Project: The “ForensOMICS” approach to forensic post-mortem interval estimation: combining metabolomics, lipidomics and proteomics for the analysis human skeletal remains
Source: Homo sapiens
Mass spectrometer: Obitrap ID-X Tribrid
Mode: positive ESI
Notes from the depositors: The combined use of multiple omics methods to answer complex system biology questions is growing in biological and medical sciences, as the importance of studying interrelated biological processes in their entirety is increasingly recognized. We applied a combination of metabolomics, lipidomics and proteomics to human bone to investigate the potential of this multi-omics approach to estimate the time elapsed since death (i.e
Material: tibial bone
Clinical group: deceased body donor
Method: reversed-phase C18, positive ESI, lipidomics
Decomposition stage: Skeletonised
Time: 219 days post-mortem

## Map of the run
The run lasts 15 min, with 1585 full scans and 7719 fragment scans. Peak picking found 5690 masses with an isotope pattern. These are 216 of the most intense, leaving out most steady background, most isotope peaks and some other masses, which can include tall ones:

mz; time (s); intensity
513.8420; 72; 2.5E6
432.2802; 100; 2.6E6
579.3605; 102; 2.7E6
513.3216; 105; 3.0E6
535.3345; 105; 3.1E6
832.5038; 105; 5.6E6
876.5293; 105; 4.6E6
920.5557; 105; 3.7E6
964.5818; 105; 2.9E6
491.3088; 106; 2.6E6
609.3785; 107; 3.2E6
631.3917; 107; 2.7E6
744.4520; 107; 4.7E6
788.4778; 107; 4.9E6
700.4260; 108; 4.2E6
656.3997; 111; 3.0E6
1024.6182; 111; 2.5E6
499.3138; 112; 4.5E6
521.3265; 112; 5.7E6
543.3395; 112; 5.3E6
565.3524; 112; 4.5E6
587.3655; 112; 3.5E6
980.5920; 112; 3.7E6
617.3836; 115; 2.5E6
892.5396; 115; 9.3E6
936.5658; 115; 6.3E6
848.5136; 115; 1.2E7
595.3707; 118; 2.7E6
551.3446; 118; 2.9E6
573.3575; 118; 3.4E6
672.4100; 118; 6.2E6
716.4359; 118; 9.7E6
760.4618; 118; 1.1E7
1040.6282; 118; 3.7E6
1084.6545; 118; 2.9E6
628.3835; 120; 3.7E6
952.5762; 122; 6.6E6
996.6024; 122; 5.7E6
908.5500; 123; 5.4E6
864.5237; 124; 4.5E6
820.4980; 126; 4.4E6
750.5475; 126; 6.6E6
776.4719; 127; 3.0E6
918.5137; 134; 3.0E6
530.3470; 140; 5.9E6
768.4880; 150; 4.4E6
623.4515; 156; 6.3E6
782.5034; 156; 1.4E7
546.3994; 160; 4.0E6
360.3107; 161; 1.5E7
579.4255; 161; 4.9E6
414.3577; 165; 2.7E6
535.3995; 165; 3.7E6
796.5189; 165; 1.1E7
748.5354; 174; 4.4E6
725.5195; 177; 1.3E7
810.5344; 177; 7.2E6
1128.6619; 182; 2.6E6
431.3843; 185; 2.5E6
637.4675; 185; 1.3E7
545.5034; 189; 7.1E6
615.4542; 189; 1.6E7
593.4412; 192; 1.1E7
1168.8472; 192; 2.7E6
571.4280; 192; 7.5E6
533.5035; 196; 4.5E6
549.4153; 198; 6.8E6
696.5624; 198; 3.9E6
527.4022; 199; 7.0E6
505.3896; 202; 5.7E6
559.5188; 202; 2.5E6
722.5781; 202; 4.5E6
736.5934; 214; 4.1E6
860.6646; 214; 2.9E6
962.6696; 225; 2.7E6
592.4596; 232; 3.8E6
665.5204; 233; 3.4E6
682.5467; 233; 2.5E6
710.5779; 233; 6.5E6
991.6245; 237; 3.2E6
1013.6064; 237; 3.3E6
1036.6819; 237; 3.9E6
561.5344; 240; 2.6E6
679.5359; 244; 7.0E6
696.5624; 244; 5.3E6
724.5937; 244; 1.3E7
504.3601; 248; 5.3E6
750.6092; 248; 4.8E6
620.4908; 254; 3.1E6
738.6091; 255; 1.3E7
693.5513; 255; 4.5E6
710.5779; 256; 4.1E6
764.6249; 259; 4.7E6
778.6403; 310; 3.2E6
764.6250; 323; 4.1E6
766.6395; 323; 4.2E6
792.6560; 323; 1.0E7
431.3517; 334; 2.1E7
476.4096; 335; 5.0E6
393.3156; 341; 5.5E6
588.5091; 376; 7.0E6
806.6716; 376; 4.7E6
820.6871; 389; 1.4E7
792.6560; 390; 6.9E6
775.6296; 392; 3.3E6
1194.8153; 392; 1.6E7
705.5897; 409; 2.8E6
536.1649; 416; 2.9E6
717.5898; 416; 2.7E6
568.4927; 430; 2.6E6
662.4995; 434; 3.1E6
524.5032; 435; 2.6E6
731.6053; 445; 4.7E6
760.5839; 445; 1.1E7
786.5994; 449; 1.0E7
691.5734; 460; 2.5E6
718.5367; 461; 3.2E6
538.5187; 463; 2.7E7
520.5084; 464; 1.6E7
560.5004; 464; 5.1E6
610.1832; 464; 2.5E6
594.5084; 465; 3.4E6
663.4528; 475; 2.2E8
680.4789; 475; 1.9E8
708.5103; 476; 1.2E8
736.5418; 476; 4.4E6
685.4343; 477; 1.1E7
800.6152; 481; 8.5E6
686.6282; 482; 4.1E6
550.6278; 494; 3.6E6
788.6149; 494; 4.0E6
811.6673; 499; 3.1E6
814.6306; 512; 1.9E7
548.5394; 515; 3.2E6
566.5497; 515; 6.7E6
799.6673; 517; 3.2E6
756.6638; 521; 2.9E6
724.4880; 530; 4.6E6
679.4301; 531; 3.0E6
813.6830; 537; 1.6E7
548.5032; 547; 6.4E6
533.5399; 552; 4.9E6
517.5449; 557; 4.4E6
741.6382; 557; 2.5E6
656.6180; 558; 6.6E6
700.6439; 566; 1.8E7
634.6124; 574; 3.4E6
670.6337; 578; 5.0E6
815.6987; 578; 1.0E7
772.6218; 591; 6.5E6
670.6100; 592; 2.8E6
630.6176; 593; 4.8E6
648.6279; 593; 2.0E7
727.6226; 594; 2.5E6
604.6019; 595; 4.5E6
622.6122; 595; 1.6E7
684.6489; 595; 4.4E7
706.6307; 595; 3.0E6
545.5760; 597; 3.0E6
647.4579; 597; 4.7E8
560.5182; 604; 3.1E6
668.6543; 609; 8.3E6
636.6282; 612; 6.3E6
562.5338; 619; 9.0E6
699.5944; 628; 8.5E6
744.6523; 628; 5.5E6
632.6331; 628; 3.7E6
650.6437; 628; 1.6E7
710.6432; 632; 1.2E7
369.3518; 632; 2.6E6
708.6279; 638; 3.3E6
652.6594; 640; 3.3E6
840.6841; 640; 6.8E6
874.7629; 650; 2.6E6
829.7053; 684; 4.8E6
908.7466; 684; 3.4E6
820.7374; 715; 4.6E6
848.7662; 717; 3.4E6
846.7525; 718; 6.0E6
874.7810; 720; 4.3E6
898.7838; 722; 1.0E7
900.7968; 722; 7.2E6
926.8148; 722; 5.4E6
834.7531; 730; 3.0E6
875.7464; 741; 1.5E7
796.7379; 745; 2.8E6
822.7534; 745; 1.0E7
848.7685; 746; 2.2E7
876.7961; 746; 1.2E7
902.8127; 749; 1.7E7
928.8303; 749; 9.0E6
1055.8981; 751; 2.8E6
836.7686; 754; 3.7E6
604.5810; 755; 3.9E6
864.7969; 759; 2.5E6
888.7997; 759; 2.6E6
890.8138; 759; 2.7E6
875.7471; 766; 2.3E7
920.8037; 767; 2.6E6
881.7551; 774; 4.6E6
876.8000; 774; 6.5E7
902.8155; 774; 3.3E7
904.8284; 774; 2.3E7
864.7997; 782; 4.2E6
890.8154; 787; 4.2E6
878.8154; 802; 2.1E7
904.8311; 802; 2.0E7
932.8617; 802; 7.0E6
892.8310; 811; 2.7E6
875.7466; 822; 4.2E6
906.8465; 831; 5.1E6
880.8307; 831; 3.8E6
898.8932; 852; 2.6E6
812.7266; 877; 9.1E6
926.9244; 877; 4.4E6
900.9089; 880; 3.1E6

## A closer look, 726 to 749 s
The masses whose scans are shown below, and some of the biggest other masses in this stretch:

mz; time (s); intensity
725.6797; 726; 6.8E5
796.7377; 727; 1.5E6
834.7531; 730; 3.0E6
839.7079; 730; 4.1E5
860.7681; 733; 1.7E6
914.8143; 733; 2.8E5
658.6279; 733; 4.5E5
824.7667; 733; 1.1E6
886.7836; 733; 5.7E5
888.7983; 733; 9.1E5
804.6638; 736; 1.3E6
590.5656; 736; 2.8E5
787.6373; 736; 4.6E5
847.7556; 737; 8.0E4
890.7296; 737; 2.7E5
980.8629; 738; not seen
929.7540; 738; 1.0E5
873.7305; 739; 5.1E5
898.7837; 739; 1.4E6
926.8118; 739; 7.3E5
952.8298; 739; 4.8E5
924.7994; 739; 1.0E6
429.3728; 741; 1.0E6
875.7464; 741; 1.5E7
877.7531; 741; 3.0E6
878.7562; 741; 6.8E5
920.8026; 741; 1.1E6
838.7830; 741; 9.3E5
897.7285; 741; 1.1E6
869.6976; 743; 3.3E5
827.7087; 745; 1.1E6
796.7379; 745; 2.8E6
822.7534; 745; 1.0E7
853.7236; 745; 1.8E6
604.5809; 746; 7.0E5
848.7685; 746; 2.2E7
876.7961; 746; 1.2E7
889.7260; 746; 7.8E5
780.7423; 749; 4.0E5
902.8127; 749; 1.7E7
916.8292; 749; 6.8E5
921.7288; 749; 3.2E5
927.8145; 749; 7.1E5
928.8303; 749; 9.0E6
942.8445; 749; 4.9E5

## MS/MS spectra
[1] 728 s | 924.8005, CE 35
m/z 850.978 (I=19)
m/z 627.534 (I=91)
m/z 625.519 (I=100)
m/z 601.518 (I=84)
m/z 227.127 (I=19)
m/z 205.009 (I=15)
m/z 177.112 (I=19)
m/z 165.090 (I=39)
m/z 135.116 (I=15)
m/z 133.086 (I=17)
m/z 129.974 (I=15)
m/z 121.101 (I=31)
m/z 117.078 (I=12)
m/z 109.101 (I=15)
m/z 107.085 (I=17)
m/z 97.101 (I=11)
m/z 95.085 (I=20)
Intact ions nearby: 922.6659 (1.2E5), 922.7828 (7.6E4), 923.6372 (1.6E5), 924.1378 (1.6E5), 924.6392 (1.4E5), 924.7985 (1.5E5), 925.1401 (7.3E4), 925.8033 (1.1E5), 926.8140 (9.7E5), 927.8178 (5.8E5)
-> Ion C59H106NO6+, likely [M+NH4]+ of C59H102O6; structure open. Estimated probability 0.97. Likely class: Glycerolipids.
Fragment ions: 627.534 C41H71O4+ | 625.519 C41H69O4+ | 601.518 C39H69O4+ | 227.127 C12H19O4+ | 165.090 C10H13O2+ | 135.116 C10H15+ | 121.101 C9H13+ | 109.101 C8H13+ | 107.085 C8H11+ | 97.101 C7H13+ | 95.085 C7H11+

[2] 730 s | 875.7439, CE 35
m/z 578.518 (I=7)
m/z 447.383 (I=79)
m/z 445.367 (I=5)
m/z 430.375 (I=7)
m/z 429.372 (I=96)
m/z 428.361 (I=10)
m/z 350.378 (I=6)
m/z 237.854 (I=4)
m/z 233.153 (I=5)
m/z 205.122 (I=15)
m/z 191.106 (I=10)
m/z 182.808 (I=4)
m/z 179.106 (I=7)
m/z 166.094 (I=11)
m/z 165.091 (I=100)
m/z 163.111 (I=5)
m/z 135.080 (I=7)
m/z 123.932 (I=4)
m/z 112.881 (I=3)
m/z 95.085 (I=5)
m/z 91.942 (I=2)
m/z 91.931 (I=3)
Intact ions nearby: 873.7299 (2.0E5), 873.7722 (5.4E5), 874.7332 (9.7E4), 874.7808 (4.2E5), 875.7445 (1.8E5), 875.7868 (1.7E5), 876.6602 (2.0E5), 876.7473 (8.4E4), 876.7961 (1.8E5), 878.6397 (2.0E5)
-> Small ions: 165.091 C10H13O2+, 135.080 C9H11O+, 95.085 C7H11+.

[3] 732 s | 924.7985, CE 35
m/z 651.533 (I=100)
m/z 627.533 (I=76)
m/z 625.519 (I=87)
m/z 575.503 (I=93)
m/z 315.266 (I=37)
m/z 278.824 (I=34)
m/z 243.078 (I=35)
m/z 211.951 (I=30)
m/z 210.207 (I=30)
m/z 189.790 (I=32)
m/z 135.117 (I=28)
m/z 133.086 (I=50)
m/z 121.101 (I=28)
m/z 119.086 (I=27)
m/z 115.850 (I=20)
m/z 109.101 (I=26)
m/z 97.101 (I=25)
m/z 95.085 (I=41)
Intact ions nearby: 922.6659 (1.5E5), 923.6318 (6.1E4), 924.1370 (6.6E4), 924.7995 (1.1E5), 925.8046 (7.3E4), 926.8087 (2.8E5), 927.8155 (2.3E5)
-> Ion C59H106NO6+, likely [M+NH4]+ of C59H102O6; structure open. Estimated probability 1.00. Likely class: Glycerolipids.
Fragment ions: 651.533 C43H71O4+ | 627.533 C41H71O4+ | 625.519 C41H69O4+ | 575.503 C37H67O4+ | 135.117 C10H15+ | 121.101 C9H13+ | 119.086 C9H11+ | 109.101 C8H13+ | 97.101 C7H13+ | 95.085 C7H11+

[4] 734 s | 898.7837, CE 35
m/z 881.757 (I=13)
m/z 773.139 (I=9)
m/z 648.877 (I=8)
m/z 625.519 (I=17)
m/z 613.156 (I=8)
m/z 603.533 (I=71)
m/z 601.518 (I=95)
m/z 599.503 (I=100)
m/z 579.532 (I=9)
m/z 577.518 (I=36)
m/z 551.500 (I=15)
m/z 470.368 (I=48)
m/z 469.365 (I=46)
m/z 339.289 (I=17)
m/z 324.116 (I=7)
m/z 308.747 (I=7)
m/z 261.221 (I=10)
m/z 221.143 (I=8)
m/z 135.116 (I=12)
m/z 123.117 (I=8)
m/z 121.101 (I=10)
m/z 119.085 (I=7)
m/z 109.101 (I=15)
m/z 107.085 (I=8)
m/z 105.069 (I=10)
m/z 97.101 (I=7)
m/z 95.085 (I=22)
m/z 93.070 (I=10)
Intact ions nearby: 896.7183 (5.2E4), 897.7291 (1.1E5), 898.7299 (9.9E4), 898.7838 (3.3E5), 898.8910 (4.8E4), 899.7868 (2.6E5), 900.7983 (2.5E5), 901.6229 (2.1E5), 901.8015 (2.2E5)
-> Lipid: TG 54:5 (C57H100O6, [M+NH4]+).
Fragment ions: 881.757 C57H101O6+ (loss of NH3) | 625.519 C41H69O4+ | 603.533 C39H71O4+ | 601.518 C39H69O4+ | 599.503 C39H67O4+ | 579.532 C37H71O4+ | 577.518 C37H69O4+ | 469.365 C31H49O3+ | 339.289 C21H39O3+ | 261.221 C18H29O+ | 135.116 C10H15+ | 123.117 C9H15+ | 121.101 C9H13+ | 119.085 C9H11+ | 109.101 C8H13+ | 107.085 C8H11+ | 105.069 C8H9+ | 97.101 C7H13+ | 95.085 C7H11+ | 93.070 C7H9+

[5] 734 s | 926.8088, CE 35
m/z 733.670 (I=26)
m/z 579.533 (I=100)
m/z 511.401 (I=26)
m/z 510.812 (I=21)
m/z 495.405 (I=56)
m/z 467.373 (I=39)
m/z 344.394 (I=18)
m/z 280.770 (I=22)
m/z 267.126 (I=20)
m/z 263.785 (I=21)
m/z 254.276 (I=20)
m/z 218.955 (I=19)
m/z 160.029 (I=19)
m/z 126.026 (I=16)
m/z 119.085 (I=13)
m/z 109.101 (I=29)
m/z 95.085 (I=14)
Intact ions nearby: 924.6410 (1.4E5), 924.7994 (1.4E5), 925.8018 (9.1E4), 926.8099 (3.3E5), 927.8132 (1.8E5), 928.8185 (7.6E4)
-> Small ions: 119.085 C9H11+, 109.101 C8H13+, 95.085 C7H11+.

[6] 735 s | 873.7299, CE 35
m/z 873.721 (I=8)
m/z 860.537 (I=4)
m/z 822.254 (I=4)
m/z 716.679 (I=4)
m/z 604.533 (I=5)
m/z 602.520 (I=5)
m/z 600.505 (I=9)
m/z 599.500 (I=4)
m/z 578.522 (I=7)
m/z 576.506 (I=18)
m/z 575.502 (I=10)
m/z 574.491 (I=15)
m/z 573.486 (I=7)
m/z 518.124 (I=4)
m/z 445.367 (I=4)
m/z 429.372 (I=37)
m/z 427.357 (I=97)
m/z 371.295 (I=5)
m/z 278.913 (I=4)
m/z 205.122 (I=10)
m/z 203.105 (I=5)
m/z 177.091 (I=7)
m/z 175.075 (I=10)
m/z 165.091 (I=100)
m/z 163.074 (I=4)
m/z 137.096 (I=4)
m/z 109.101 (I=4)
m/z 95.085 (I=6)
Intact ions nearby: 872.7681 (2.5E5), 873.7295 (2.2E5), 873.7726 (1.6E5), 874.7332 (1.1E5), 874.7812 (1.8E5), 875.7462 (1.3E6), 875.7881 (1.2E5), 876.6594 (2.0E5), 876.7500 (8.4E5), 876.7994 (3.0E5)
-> Best ion formula, uncertain: C56H98NaO5+. Another ion of the same compound would help confirm this. Estimated probability 0.69.
Fragment ions: 873.721 precursor | 575.502 C37H67O4+ | 573.486 C37H65O4+ | 445.367 C29H49O3+ | 429.372 C29H49O2+ | 427.357 C29H47O2+ | 205.122 C13H17O2+ | 203.105 C13H15O2+ | 177.091 C11H13O2+ | 175.075 C11H11O2+ | 165.091 C10H13O2+ | 137.096 C9H13O+ | 109.101 C8H13+ | 95.085 C7H11+

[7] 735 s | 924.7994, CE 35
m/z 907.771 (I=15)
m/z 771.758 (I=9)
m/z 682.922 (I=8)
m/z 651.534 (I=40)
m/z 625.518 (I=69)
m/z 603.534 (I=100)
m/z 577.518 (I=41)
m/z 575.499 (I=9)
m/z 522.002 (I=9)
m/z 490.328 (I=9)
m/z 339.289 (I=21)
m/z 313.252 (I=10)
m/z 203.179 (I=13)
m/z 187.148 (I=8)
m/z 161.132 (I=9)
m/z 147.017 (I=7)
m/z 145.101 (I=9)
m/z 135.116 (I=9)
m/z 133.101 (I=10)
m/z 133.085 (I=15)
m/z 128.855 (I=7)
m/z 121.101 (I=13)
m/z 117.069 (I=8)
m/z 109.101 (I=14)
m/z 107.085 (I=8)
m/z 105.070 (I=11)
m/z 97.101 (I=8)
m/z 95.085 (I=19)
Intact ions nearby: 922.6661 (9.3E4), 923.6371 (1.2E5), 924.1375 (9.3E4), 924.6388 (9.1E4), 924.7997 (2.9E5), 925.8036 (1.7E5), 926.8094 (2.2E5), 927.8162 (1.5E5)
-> Level 3: TG 56:6 | C59H102O6 | [M+NH4]+.
Fragment ions: 907.771 C59H103O6+ (loss of NH3) | 771.758 C52H99O3+ (loss of C7H7NO3) | 651.534 C43H71O4+ | 625.518 C41H69O4+ | 603.534 C39H71O4+ | 577.518 C37H69O4+ | 339.289 C21H39O3+ | 313.252 C22H33O+ | 203.179 C15H23+ | 187.148 C14H19+ | 161.132 C12H17+ | 145.101 C11H13+ | 135.116 C10H15+ | 121.101 C9H13+ | 117.069 C9H9+ | 109.101 C8H13+ | 107.085 C8H11+ | 105.070 C8H9+ | 97.101 C7H13+ | 95.085 C7H11+

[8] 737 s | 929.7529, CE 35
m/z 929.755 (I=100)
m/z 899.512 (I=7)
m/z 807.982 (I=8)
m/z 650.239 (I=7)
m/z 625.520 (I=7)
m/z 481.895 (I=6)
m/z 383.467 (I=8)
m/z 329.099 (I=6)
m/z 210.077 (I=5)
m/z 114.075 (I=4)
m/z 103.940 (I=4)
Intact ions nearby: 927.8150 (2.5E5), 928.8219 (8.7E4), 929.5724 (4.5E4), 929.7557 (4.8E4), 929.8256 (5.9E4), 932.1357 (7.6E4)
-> Appears at about the same time as scan 7, and the two masses fit one molecule, C59H102O6, as [M+NH4]+ there and [M+Na]+ here. So this ion is probably C59H102NaO6+.

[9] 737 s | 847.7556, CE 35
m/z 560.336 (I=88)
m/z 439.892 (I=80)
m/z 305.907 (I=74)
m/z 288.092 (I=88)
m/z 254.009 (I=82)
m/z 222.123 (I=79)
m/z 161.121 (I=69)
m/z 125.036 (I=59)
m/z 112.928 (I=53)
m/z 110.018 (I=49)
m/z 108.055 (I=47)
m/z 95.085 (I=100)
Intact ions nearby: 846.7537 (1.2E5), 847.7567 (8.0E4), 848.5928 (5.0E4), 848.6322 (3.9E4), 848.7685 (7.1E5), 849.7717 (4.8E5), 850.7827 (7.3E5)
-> Best ion formula, uncertain: C53H100NO6+. The selected precursor is its M+1 isotope peak.

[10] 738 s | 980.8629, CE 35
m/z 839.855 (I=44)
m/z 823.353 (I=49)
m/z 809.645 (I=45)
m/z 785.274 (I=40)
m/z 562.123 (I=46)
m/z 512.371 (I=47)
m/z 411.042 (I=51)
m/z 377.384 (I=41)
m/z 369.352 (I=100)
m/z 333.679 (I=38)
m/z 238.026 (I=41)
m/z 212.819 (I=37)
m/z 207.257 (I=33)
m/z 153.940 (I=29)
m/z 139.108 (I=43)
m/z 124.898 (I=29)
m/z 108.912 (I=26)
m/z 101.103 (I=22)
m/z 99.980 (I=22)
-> The ion is C63H114NO6+. Some main peaks are unassigned, so the spectrum may be mixed.

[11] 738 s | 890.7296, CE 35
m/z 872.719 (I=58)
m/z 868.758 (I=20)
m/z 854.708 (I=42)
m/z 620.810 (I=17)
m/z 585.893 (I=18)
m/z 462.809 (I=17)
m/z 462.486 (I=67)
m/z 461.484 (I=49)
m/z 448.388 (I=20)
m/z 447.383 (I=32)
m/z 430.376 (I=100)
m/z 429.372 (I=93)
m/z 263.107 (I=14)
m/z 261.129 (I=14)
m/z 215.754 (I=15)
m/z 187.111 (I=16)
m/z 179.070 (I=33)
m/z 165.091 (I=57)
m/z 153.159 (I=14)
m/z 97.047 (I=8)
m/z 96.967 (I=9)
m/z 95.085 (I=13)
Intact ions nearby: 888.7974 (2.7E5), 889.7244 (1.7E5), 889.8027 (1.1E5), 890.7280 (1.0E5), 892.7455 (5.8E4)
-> Neutral losses: H2O to 872.719, 2 H2O to 854.708. Small ions: 165.091 C10H13O2+, 95.085 C7H11+.

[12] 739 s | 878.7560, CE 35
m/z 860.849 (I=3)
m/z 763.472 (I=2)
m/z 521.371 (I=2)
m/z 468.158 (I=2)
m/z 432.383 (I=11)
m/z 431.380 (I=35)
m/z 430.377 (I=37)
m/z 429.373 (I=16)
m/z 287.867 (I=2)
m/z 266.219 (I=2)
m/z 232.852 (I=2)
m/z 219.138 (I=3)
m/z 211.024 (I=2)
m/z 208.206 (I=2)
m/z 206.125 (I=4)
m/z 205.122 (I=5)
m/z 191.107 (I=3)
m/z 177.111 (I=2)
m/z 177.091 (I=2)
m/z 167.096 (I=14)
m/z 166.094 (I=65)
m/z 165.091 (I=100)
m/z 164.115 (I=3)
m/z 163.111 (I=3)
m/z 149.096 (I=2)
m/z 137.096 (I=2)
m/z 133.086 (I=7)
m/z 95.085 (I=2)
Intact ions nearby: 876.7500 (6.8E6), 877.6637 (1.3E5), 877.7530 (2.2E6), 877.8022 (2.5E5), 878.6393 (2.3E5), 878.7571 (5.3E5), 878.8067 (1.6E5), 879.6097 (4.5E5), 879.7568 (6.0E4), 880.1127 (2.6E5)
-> Best ion formula, uncertain: C57H100NO5+. Another ion of the same compound would help confirm this.

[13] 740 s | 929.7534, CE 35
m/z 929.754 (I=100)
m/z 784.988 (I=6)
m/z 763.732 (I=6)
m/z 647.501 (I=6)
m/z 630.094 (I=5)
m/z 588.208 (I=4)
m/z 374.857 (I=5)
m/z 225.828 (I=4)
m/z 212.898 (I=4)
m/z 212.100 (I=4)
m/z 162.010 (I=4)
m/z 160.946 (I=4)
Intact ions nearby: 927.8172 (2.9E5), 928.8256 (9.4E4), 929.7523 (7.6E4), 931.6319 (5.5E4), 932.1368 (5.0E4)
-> Comes out with scan 7, and the two masses fit one molecule, C59H102O6, as [M+NH4]+ there and [M+Na]+ here. Without that clue: Best ion formula, uncertain: C61H101O6+. This scan alone may not settle the call.

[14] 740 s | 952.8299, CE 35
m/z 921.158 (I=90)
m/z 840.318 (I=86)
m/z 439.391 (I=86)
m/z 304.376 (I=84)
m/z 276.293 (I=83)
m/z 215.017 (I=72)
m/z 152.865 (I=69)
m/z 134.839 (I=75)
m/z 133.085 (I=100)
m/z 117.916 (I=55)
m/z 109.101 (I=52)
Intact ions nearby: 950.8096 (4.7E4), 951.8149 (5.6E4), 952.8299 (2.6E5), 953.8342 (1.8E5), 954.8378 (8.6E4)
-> Best ion formula, uncertain: C61H110NO6+.

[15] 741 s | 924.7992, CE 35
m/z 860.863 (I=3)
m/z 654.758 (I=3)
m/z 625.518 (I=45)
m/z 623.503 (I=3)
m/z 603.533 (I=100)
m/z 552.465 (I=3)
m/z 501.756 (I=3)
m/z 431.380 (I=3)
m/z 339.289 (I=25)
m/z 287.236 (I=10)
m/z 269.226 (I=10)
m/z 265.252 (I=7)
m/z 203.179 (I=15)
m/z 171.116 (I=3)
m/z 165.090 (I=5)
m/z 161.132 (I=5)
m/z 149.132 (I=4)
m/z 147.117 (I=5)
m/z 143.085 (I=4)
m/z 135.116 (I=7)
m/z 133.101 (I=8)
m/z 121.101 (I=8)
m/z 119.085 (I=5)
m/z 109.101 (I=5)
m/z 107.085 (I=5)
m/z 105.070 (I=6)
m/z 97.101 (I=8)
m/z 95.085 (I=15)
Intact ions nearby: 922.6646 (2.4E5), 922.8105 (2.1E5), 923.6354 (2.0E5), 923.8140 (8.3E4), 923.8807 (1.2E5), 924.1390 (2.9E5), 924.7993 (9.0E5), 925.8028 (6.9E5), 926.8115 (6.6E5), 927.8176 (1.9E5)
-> Ion C59H106NO6+, likely [M+NH4]+ of C59H102O6; structure open. Estimated probability 0.93. Likely class: Glycerolipids.
Fragment ions: 625.518 C41H69O4+ | 603.533 C39H71O4+ | 339.289 C21H39O3+ | 287.236 C20H31O+ | 269.226 C20H29+ | 265.252 C18H33O+ | 203.179 C15H23+ | 165.090 C10H13O2+ | 161.132 C12H17+ | 147.117 C11H15+ | 135.116 C10H15+ | 121.101 C9H13+ | 119.085 C9H11+ | 109.101 C8H13+ | 107.085 C8H11+ | 105.070 C8H9+ | 97.101 C7H13+ | 95.085 C7H11+

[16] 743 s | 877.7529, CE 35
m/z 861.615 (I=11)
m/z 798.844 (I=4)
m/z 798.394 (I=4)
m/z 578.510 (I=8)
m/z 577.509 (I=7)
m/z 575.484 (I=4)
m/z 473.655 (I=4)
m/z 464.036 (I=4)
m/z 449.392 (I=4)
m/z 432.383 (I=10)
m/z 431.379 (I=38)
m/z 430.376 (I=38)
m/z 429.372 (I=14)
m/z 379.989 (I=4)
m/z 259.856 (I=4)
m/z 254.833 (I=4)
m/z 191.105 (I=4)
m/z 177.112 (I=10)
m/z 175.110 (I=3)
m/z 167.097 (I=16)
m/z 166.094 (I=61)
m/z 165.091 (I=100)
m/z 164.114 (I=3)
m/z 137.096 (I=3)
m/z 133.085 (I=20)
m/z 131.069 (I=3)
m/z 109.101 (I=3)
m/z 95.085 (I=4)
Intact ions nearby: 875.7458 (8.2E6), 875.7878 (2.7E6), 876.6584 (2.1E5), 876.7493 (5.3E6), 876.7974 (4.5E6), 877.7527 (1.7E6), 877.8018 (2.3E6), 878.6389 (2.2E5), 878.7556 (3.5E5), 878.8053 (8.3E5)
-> Small ions: 165.091 C10H13O2+. The spectrum may be mixed.

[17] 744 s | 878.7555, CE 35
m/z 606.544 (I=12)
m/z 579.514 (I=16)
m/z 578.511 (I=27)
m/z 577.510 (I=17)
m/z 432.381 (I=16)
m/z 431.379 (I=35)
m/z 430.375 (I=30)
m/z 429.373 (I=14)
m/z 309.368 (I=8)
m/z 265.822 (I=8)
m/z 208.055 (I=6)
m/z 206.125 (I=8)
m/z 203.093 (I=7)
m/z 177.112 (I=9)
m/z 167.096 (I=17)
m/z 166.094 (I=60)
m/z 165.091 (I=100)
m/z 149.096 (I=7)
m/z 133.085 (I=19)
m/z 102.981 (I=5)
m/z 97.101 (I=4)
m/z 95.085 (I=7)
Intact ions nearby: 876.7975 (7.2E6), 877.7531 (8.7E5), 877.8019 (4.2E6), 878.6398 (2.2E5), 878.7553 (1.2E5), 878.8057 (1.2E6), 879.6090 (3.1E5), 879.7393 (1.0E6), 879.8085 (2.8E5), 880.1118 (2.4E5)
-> Small ions: 149.096 C10H13O+, 95.085 C7H11+. The spectrum may be mixed.

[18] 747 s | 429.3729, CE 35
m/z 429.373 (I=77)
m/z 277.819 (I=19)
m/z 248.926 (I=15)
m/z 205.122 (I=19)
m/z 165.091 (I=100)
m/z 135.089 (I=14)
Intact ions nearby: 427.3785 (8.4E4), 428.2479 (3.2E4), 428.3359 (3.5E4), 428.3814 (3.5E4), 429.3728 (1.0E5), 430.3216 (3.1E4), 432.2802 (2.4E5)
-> Best ion formula, uncertain: C29H49O2+. This scan alone may not settle the call. Estimated probability 0.81.
Fragment ions: 429.373 precursor | 205.122 C13H17O2+ | 165.091 C10H13O2+

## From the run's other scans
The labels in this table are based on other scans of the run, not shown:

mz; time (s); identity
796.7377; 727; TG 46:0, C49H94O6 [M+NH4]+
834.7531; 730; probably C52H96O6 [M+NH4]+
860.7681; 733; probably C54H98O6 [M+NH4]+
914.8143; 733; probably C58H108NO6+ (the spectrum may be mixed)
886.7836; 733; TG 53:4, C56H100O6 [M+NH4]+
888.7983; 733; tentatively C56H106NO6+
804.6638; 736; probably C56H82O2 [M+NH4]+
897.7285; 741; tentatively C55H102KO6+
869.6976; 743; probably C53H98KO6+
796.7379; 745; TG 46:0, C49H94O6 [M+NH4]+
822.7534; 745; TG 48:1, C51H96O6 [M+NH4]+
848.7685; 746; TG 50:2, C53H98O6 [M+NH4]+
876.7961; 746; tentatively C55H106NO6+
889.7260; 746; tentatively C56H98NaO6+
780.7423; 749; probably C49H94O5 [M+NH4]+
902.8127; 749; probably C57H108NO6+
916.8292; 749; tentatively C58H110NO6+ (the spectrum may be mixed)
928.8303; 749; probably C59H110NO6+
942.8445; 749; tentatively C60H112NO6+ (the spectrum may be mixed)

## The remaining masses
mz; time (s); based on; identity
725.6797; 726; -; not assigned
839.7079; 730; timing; probably [M+Na]+ of the molecule that gives 834.7531 (C52H96O6)
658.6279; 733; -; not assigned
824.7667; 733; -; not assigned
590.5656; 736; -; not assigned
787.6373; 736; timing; probably [M+H]+ of the molecule that gives 804.6638 (C56H82O2)
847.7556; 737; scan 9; perhaps an isotope peak of C53H100NO6+
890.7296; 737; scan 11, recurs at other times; not assigned (perhaps background, or a peak's tail)
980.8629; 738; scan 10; probably C63H114NO6+ (the spectrum may be mixed) (not in the survey scan, so doubtful)
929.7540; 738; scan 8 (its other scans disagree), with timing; probably [M+Na]+ of the molecule that gives 924.7994 (TG 56:6)
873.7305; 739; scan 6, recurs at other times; tentatively C56H98NaO5+ (perhaps background, or a peak's tail)
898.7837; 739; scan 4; TG 54:5, C57H100O6 [M+NH4]+
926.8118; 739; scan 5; not assigned
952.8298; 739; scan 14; tentatively C61H110NO6+
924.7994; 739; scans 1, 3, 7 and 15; TG 56:6, C59H102O6 [M+NH4]+
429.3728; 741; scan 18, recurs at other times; tentatively C29H49O2+ (perhaps background, or a peak's tail)
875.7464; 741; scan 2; not assigned
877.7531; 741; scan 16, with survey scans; probably an isotope peak of 875.7464
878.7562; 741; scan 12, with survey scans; probably an isotope peak of 875.7464, and not the ion that its scan alone suggests
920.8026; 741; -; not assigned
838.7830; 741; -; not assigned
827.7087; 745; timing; probably [M+Na]+ of the molecule that gives 822.7534 (TG 48:1)
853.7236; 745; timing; probably [M+Na]+ of the molecule that gives 848.7685 (TG 50:2)
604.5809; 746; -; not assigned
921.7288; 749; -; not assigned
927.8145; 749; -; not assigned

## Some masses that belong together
- At 730 s, 2 masses probably come from one molecule, C52H96O6: 834.7531 [M+NH4]+ and 839.7079 [M+Na]+.
- At 736 s, 2 masses probably come from one molecule, C56H82O2: 804.6638 [M+NH4]+ and 787.6373 [M+H]+.
- At 739 s, 2 masses probably come from one molecule, TG 56:6 (C59H102O6): 924.7994 [M+NH4]+ and 929.7540 [M+Na]+.
- At 745 s, 2 masses probably come from one molecule, TG 48:1 (C51H96O6): 822.7534 [M+NH4]+ and 827.7087 [M+Na]+.
- At 746 s, 2 masses probably come from one molecule, TG 50:2 (C53H98O6): 848.7685 [M+NH4]+ and 853.7236 [M+Na]+.